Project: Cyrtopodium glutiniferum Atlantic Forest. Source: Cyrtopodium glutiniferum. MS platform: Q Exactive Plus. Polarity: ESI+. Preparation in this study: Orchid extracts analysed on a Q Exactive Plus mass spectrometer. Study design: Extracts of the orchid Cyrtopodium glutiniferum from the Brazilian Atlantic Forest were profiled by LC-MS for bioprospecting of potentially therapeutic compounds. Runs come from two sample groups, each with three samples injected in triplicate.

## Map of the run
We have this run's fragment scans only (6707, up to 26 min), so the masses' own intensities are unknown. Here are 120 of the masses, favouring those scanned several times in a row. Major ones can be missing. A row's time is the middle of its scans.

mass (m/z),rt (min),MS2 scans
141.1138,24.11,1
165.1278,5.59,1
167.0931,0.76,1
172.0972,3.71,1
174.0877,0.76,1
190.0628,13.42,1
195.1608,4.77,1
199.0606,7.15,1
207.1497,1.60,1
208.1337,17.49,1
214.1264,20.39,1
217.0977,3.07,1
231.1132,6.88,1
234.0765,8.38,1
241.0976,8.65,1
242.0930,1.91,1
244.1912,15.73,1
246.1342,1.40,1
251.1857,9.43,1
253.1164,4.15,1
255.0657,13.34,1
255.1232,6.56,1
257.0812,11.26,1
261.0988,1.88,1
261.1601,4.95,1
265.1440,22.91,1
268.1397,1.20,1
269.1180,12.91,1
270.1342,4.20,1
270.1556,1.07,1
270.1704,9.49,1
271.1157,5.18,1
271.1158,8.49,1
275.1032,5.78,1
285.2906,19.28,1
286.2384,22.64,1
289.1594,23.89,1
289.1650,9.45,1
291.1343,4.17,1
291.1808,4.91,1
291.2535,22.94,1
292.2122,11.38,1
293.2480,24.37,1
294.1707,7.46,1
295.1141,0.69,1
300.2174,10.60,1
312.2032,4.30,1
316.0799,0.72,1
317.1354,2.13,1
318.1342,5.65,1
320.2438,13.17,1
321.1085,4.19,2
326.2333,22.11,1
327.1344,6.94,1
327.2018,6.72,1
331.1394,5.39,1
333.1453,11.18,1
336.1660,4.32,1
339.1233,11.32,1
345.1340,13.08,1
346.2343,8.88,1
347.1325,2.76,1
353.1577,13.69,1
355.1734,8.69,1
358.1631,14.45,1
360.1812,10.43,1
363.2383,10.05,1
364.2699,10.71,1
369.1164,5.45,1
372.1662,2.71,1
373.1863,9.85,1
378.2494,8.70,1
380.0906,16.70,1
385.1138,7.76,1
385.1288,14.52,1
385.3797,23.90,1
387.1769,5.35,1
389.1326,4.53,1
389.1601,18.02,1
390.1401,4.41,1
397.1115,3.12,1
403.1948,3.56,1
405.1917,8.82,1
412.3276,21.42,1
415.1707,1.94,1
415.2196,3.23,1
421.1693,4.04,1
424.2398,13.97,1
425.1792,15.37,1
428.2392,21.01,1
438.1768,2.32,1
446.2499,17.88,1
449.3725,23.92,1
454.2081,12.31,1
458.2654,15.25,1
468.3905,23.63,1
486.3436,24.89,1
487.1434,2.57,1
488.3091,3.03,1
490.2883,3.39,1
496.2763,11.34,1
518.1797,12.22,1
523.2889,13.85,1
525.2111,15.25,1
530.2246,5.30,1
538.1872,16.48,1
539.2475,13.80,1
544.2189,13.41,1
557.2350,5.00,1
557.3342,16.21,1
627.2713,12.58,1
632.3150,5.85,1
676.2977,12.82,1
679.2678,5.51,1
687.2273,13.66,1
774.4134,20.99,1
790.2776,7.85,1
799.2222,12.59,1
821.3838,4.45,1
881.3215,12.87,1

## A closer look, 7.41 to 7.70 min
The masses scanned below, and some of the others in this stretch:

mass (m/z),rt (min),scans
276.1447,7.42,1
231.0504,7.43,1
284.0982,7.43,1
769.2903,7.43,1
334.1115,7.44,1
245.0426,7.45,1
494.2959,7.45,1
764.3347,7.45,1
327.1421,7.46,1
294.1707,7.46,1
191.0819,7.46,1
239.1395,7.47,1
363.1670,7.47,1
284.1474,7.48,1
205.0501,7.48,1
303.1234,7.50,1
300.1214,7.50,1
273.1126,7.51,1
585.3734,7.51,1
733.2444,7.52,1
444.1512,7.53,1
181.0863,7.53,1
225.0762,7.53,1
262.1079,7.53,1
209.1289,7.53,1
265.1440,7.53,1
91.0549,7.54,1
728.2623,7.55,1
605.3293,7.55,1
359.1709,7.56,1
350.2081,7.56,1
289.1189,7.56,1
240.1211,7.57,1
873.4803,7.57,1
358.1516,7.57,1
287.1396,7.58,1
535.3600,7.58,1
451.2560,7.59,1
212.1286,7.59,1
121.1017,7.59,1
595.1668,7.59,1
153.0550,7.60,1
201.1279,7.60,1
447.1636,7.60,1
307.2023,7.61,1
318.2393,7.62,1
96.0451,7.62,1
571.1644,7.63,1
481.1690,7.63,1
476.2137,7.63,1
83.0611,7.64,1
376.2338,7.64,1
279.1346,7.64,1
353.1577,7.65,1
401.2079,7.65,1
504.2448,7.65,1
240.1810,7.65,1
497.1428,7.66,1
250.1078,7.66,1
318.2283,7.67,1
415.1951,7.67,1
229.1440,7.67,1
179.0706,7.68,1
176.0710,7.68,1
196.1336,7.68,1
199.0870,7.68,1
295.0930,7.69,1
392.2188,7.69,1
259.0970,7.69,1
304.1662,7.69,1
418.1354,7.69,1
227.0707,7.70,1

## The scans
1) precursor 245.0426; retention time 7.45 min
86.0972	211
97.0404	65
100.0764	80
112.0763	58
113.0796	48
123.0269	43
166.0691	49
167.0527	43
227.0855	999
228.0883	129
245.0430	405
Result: Low-mass fragments fit 112.0763 C6H10NO+, 100.0764 C5H10NO+, 97.0404 C4H5N2O+.

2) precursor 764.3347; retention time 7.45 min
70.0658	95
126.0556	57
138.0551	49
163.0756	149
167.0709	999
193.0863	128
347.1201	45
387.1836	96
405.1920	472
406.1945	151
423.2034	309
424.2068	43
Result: C34H54NO18+; most likely C34H50O18 as [M+NH4]+. No structure assigned. Estimated probability 0.99.
Assigned peaks:
163.0756: C10H11O2+
167.0709: C9H11O3+
193.0863: C11H13O3+
347.1201: C11H23O12+
405.1920: C22H29O7+
423.2034: C22H31O8+

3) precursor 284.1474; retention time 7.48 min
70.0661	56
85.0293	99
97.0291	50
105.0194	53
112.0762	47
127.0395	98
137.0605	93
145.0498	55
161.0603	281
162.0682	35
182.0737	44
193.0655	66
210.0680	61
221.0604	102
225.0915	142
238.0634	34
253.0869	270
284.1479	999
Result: Composition C12H23NNaO5+; not identified further. Another ion of the same compound would help confirm this. Estimated probability 0.97.
Assigned peaks:
70.0661: C4H8N+
85.0293: C4H5O2+
97.0291: C5H5O2+
105.0194: C3H5O4+
112.0762: C6H10NO+
127.0395: C6H7O3+
137.0605: C8H9O2+
145.0498: C6H9O4+
161.0603: C10H9O2+
162.0682: C10H10O2+•
284.1479: C12H23NNaO5+ (precursor)

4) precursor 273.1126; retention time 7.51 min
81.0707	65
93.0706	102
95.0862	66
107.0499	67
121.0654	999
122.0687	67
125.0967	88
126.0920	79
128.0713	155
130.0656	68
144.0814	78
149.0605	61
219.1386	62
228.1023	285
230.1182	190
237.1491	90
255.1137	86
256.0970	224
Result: C16H17O4+; most likely C16H16O4 as [M+H]+. No structure assigned. Estimated probability 0.75.
Assigned peaks:
81.0707: C6H9+
93.0706: C7H9+
95.0862: C7H11+
107.0499: C7H7O+
121.0654: C8H9O+
125.0967: C8H13O+
149.0605: C9H9O2+

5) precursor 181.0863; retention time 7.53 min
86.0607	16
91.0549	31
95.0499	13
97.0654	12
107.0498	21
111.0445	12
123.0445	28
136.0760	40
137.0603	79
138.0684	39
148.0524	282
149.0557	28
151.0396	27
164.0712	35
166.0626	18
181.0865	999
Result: Composition C10H13O3+; not identified further. Estimated probability 1.00.
Assigned peaks:
91.0549: C7H7+ (C3H6O3 lost)
95.0499: C6H7O+ (C4H6O2 lost)
97.0654: C6H9O+ (C4H4O2 lost)
107.0498: C7H7O+ (C3H6O2 lost)
111.0445: C6H7O2+ (C4H6O lost)
123.0445: C7H7O2+ (C3H6O lost)
137.0603: C8H9O2+ (C2H4O lost)
138.0684: C8H10O2+•
148.0524: C9H8O2+•
151.0396: C8H7O3+ (C2H6 lost)
181.0865: C10H13O3+ (precursor)

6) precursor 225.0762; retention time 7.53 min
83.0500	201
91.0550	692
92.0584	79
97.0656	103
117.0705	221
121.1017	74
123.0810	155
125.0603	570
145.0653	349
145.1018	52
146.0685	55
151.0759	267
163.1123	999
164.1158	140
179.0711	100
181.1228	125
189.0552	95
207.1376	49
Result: C11H13O5+; most likely C11H12O5 as [M+H]+. No structure assigned. Estimated probability 0.98.
Assigned peaks:
83.0500: C5H7O+
91.0550: C7H7+
97.0656: C6H9O+
117.0705: C9H9+
123.0810: C8H11O+
125.0603: C7H9O2+
145.0653: C10H9O+ (CH4O4 lost)
151.0759: C9H11O2+ (C2H2O3 lost)
179.0711: C10H11O3+ (CH2O2 lost)
189.0552: C11H9O3+ (2 H2O lost)

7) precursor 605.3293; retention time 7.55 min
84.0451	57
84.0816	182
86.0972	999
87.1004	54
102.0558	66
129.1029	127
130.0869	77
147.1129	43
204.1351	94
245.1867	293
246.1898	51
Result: Low-mass fragments fit 130.0869 C6H12NO2+, 129.1029 C6H13N2O+, 102.0558 C4H8NO2+, 86.0972 C5H12N+, 84.0816 C5H10N+, 84.0451 C4H6NO+. Commonly read as 86.0972 (leucine or isoleucine immonium), 84.0816 (lysine or pipecolate immonium), though other structures fit.

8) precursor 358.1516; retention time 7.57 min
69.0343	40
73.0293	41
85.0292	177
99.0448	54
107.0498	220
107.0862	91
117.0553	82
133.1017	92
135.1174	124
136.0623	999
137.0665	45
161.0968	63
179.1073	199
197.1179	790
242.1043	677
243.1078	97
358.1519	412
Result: [M+H]+ of C17H19N5O4; a weak lead is OCC1OC(n2cnc3c(NCc4ccc(O)cc4)ncnc32)CC1O or something close to it. Estimated probability 0.51. Class: Purine nucleosides.
Assigned peaks:
69.0343: C4H5O+
73.0293: C3H5O2+
85.0292: C4H5O2+
99.0448: C5H7O2+
107.0498: C7H7O+
107.0862: C8H11+
117.0553: C5H9O3+
133.1017: C10H13+
135.1174: C10H15+
136.0623: C5H6N5+
161.0968: C11H13O+
179.1073: C11H15O2+
197.1179: C11H17O3+
242.1043: C12H12N5O+
358.1519: C17H20N5O4+ (precursor)
Ranked candidates for C17H19N5O4 [M+H]+:
OCC1OC(n2cnc3c(NCc4ccc(O)cc4)ncnc32)CC1O (12%)
something else (88%)

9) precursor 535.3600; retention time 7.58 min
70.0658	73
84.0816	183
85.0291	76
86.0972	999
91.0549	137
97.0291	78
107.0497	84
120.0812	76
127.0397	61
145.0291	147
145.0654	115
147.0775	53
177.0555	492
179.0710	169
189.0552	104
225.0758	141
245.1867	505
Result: Low-mass fragments fit 147.0775 C5H11N2O3+, 145.0654 C10H9O+, 127.0397 C6H7O3+, 120.0812 C8H10N+, 107.0497 C7H7O+, 97.0291 C5H5O2+, 91.0549 C7H7+, 86.0972 C5H12N+, 85.0291 C4H5O2+, 84.0816 C5H10N+, 70.0658 C4H8N+. Commonly read as 86.0972 (leucine or isoleucine immonium), 84.0816 (lysine or pipecolate immonium), though other structures fit.

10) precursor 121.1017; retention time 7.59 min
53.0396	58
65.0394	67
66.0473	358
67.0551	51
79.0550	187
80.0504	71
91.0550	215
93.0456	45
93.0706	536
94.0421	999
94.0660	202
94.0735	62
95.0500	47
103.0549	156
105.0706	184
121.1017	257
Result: Best ion formula, uncertain: C9H13+. Estimated probability 0.87.
Assigned peaks:
53.0396: C4H5+ (C5H8 lost)
65.0394: C5H5+ (C4H8 lost)
67.0551: C5H7+ (C4H6 lost)
79.0550: C6H7+ (C3H6 lost)
91.0550: C7H7+ (C2H6 lost)
93.0706: C7H9+ (C2H4 lost)
105.0706: C8H9+ (CH4 lost)
121.1017: C9H13+ (precursor)

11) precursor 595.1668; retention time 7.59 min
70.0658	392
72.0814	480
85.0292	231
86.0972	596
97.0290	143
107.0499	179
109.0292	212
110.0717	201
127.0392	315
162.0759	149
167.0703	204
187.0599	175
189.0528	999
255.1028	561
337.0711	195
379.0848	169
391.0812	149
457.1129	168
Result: Low-mass fragments fit 110.0717 C5H8N3+, 109.0292 C6H5O2+, 107.0499 C7H7O+, 97.0290 C5H5O2+, 86.0972 C5H12N+, 85.0292 C4H5O2+, 72.0814 C4H10N+, 70.0658 C4H8N+. Commonly read as 110.0717 (histidine immonium), 86.0972 (leucine or isoleucine immonium), 70.0658 (proline immonium), though other structures fit.

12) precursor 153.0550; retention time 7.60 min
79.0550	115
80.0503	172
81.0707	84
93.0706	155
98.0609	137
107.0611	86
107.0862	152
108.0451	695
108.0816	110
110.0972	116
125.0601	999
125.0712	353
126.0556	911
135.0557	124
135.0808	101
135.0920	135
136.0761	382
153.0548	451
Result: C8H9O3+; most likely C8H8O3 as [M+H]+. No structure assigned. Some main peaks are unassigned, so the spectrum may be mixed.

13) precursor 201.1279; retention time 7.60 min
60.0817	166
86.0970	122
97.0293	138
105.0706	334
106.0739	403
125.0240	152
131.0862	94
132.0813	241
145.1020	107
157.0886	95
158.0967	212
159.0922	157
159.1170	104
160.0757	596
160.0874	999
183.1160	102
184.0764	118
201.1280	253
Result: Losses from the precursor: C2H2O to 159.1170. Low-mass fragments fit 160.0874 C9H10N3+, 159.0922 C10H11N2+, 145.1020 C11H13+, 132.0813 C9H10N+, 131.0862 C10H11+, 105.0706 C8H9+. Commonly read as 159.0922 (tryptophan immonium), though other structures fit.

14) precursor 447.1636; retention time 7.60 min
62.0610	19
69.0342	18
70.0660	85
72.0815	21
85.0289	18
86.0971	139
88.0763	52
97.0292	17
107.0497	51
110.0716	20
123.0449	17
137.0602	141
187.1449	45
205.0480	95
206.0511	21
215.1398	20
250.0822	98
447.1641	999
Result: Tentative formulas, best first: C19H23N6O7+ 0.10. Low-mass fragments fit 123.0449 C7H7O2+, 110.0716 C5H8N3+, 107.0497 C7H7O+, 97.0292 C5H5O2+, 88.0763 C4H10NO+, 86.0971 C5H12N+, 85.0289 C4H5O2+, 72.0815 C4H10N+, 69.0342 C4H5O+. Commonly read as 86.0971 (leucine or isoleucine immonium), though other structures fit.

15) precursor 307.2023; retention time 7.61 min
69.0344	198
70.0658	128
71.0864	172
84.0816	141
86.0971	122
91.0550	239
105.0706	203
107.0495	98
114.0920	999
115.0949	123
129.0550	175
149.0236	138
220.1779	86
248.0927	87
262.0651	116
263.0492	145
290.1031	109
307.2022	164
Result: Best ion formula, uncertain: C17H27N2O3+. This spectrum alone may not be enough to confirm it. Estimated probability 0.72.
Assigned peaks:
69.0344: C4H5O+
70.0658: C4H8N+
71.0864: C5H11+
84.0816: C5H10N+
86.0971: C5H12N+
91.0550: C7H7+
105.0706: C8H9+
107.0495: C7H7O+
114.0920: C6H12NO+
129.0550: C6H9O3+
149.0236: C8H5O3+
307.2022: C17H27N2O3+ (precursor)

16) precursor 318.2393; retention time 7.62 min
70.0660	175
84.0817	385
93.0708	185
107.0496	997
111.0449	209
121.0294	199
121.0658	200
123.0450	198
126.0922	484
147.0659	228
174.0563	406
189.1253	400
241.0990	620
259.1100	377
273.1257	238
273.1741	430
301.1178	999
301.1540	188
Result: Low-mass fragments fit 147.0659 C6H11O4+, 126.0922 C7H12NO+, 111.0449 C6H7O2+, 107.0496 C7H7O+, 93.0708 C7H9+.

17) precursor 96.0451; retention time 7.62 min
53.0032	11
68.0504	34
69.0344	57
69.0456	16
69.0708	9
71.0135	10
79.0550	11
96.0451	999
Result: Losses from the precursor: HCN to 69.0344, CO to 68.0504.

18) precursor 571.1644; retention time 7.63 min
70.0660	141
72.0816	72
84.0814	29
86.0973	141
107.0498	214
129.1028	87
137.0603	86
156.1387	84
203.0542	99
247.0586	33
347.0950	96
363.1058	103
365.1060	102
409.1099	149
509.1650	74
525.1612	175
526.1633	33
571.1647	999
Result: Losses from the precursor: CH2O2 to 525.1612, C12H20O10 to 247.0586. Low-mass fragments fit 156.1387 C9H18NO+, 137.0603 C8H9O2+, 129.1028 C6H13N2O+, 107.0498 C7H7O+, 86.0973 C5H12N+, 84.0814 C5H10N+, 72.0816 C4H10N+, 70.0660 C4H8N+. Commonly read as 86.0973 (leucine or isoleucine immonium), 70.0660 (proline immonium), though other structures fit.

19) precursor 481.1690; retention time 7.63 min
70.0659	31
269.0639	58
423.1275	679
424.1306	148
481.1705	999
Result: Best ion formula, uncertain: C21H30NaO11+. Estimated probability 0.82.
Assigned peaks:
269.0639: C10H14NaO7+
423.1275: C18H24NaO10+ (C3H6O lost)
481.1705: C21H30NaO11+ (precursor)

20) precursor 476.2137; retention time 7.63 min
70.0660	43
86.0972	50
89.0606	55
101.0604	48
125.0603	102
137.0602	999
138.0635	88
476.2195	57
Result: C21H34NO11+; most likely C21H30O11 as [M+NH4]+. No structure assigned. Estimated probability 0.98.
Assigned peaks:
89.0606: C4H9O2+
101.0604: C5H9O2+
125.0603: C7H9O2+
137.0602: C8H9O2+
476.2195: C21H34NO11+ (precursor)

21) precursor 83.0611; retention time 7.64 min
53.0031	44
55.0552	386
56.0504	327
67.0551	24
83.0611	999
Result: Best ion formula, uncertain: C4H7N2+.

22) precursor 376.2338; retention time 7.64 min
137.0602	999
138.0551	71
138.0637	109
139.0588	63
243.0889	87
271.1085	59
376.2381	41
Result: Best ion formula, uncertain: C18H34NO7+. Estimated probability 0.51.
Assigned peaks:
137.0602: C8H9O2+
138.0551: C7H8NO2+
376.2381: C18H34NO7+ (precursor)

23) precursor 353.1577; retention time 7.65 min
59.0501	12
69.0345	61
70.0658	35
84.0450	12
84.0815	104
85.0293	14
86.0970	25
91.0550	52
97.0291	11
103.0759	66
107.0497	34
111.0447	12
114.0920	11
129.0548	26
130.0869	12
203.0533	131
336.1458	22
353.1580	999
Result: Low-mass fragments fit 130.0869 C6H12NO2+, 114.0920 C6H12NO+, 111.0447 C6H7O2+, 107.0497 C7H7O+, 103.0759 C5H11O2+, 97.0291 C5H5O2+, 91.0550 C7H7+, 86.0970 C5H12N+, 85.0293 C4H5O2+, 84.0815 C5H10N+, 84.0450 C4H6NO+, 70.0658 C4H8N+. Commonly read as 91.0550 (benzyl or tropylium), 86.0970 (leucine or isoleucine immonium), 84.0815 (lysine or pipecolate immonium), though other structures fit.

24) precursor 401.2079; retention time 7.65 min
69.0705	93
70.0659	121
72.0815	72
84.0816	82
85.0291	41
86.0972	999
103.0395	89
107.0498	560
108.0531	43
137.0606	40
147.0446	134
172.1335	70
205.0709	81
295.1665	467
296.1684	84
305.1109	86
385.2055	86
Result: C22H29N2O5+; most likely C22H28N2O5 as [M+H]+. No structure assigned. Estimated probability 0.92. Class: Carboxylic acids and derivatives.
Assigned peaks:
69.0705: C5H9+
70.0659: C4H8N+
72.0815: C4H10N+
84.0816: C5H10N+
85.0291: C4H5O2+
86.0972: C5H12N+
103.0395: C4H7O3+
107.0498: C7H7O+
137.0606: C8H9O2+
147.0446: C9H7O2+
172.1335: C9H18NO2+
295.1665: C15H23N2O4+

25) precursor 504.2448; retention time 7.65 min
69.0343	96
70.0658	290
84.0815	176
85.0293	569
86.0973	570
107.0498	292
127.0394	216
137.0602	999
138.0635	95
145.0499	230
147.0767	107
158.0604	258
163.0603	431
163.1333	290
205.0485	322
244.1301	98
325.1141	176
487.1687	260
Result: Best ion formula, uncertain: C23H38NO11+. Estimated probability 0.77.
Assigned peaks:
69.0343: C4H5O+
85.0293: C4H5O2+
107.0498: C7H7O+
127.0394: C6H7O3+
137.0602: C8H9O2+
145.0499: C6H9O4+
158.0604: C10H8NO+
163.0603: C6H11O5+
163.1333: C8H19O3+
325.1141: C12H21O10+

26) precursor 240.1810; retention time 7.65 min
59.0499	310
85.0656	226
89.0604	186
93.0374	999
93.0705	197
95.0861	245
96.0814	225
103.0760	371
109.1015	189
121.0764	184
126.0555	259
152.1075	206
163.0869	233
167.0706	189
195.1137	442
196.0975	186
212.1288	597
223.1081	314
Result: Composition C10H26NO5+; not identified further.

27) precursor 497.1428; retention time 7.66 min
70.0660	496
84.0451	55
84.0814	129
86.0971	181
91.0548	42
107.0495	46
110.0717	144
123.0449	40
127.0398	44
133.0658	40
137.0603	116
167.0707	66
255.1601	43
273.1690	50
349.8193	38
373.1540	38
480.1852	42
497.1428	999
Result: Appears at about the same time as scan 20, and together they fit one molecule, C21H30O11, as [M+NH4]+ there and [M+K]+ here. From this scan alone: Low-mass fragments fit 127.0398 C6H7O3+, 123.0449 C7H7O2+, 110.0717 C5H8N3+, 107.0495 C7H7O+, 91.0548 C7H7+, 86.0971 C5H12N+, 84.0814 C5H10N+, 84.0451 C4H6NO+. Commonly read as 110.0717 (histidine immonium), 86.0971 (leucine or isoleucine immonium), 84.0814 (lysine or pipecolate immonium), though other structures fit.

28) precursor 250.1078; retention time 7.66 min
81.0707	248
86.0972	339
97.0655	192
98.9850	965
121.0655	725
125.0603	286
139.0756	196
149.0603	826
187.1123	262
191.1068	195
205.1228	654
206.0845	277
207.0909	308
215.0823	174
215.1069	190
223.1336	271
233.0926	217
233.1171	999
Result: Composition C13H16NO4+; not identified further. Another ion of the same compound would help confirm this. Estimated probability 0.96.
Assigned peaks:
81.0707: C6H9+
86.0972: C5H12N+
97.0655: C6H9O+
121.0655: C8H9O+
125.0603: C7H9O2+
139.0756: C8H11O2+
149.0603: C9H9O2+
191.1068: C12H15O2+ (CHNO2 lost)
207.0909: C11H13NO3+•

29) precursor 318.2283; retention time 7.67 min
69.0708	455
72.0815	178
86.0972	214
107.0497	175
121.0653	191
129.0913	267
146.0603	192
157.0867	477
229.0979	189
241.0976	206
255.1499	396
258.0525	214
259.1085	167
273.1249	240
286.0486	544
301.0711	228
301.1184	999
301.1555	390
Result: Low-mass fragments fit 157.0867 C8H13O3+, 129.0913 C7H13O2+, 107.0497 C7H7O+, 86.0972 C5H12N+, 72.0815 C4H10N+. Commonly read as 86.0972 (leucine or isoleucine immonium), though other structures fit.

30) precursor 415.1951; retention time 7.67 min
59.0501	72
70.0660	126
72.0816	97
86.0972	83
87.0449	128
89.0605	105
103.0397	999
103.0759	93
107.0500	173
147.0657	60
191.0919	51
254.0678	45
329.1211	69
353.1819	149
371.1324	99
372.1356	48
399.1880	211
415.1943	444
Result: Low-mass fragments fit 147.0657 C6H11O4+, 107.0500 C7H7O+, 103.0759 C5H11O2+, 103.0397 C4H7O3+, 89.0605 C4H9O2+, 87.0449 C4H7O2+, 86.0972 C5H12N+, 72.0816 C4H10N+.

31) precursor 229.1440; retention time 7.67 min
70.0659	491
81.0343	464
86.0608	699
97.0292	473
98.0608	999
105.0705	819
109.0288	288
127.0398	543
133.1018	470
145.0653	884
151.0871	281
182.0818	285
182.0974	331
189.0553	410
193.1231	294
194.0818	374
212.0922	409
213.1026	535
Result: Losses from the precursor: 2 H2O to 193.1231. Low-mass fragments fit 127.0398 C6H7O3+, 97.0292 C5H5O2+, 81.0343 C5H5O+, 70.0659 C4H8N+. Commonly read as 70.0659 (proline immonium), though other structures fit.

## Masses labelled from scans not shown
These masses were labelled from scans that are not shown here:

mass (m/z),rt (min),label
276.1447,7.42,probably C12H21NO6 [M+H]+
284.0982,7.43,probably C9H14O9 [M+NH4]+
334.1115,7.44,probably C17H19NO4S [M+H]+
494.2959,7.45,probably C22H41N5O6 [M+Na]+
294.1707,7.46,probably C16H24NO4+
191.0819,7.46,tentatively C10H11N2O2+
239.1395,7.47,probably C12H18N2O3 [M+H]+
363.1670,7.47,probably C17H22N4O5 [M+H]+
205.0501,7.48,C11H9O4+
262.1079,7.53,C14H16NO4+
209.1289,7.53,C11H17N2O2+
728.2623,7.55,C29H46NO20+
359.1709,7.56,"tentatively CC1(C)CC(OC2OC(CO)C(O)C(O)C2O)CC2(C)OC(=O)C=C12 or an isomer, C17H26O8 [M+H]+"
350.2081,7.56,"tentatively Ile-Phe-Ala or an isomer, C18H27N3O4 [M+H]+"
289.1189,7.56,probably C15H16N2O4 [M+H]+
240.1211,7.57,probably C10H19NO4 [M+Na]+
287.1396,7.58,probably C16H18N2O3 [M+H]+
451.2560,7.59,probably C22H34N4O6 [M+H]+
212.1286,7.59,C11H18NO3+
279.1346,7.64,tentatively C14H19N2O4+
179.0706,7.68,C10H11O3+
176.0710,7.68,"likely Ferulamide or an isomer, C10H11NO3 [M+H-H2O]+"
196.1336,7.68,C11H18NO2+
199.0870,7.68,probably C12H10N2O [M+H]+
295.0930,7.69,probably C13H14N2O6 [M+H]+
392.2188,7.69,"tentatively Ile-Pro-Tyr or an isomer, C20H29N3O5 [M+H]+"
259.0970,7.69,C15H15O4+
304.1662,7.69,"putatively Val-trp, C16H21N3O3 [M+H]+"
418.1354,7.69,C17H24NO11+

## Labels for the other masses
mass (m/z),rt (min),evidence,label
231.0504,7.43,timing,probably [M+H-2H2O]+ of the molecule that gives 284.0982 (C9H14O9)
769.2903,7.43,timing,probably [M+Na]+ of the molecule that gives 764.3347 (C34H50O18)
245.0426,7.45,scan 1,unassigned
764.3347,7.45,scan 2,probably C34H50O18 [M+NH4]+
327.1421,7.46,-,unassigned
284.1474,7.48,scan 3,probably C12H23NNaO5+
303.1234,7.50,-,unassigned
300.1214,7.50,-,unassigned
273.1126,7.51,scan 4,probably C16H16O4 [M+H]+
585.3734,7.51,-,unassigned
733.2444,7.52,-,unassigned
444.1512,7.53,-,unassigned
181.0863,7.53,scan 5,C10H13O3+
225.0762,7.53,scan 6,probably C11H12O5 [M+H]+
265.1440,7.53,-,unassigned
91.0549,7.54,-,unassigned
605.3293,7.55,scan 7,unassigned
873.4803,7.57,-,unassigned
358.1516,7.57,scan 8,"tentatively OCC1OC(n2cnc3c(NCc4ccc(O)cc4)ncnc32)CC1O or an isomer, C17H19N5O4 [M+H]+"
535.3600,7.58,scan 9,unassigned
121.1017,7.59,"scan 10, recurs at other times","tentatively C9H13+ (perhaps background, or a peak's tail)"
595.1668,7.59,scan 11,unassigned
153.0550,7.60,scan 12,probably C8H8O3 [M+H]+ (the spectrum may be mixed)
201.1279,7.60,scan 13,unassigned
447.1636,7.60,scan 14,unassigned
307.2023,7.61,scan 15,tentatively C17H27N2O3+
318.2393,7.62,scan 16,unassigned
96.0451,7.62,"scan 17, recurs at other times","unassigned (perhaps background, or a peak's tail)"
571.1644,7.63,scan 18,unassigned
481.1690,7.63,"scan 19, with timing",probably [M+Na]+ of the molecule that gives 476.2137 (C21H30O11)
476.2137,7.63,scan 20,probably C21H30O11 [M+NH4]+
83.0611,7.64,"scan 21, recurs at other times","tentatively C4H7N2+ (perhaps background, or a peak's tail)"
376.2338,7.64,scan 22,tentatively C18H34NO7+
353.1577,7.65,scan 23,unassigned
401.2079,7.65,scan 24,probably C22H28N2O5 [M+H]+
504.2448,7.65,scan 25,tentatively C23H38NO11+
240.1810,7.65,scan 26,probably C10H26NO5+
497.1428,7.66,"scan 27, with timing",probably [M+K]+ of the molecule that gives 476.2137 (C21H30O11)
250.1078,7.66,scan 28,probably C13H16NO4+
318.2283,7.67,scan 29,unassigned
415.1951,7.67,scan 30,unassigned
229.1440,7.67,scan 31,unassigned
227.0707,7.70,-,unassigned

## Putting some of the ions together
- At 7.43 min, 2 masses probably come from one molecule, C9H14O9: 284.0982 [M+NH4]+ and 231.0504 [M+H-2H2O]+.
- At 7.45 min, 2 masses probably come from one molecule, C34H50O18: 764.3347 [M+NH4]+ and 769.2903 [M+Na]+.
- At 7.63 min, 3 masses probably come from one molecule, C21H30O11: 476.2137 [M+NH4]+, 481.1690 [M+Na]+ and 497.1428 [M+K]+.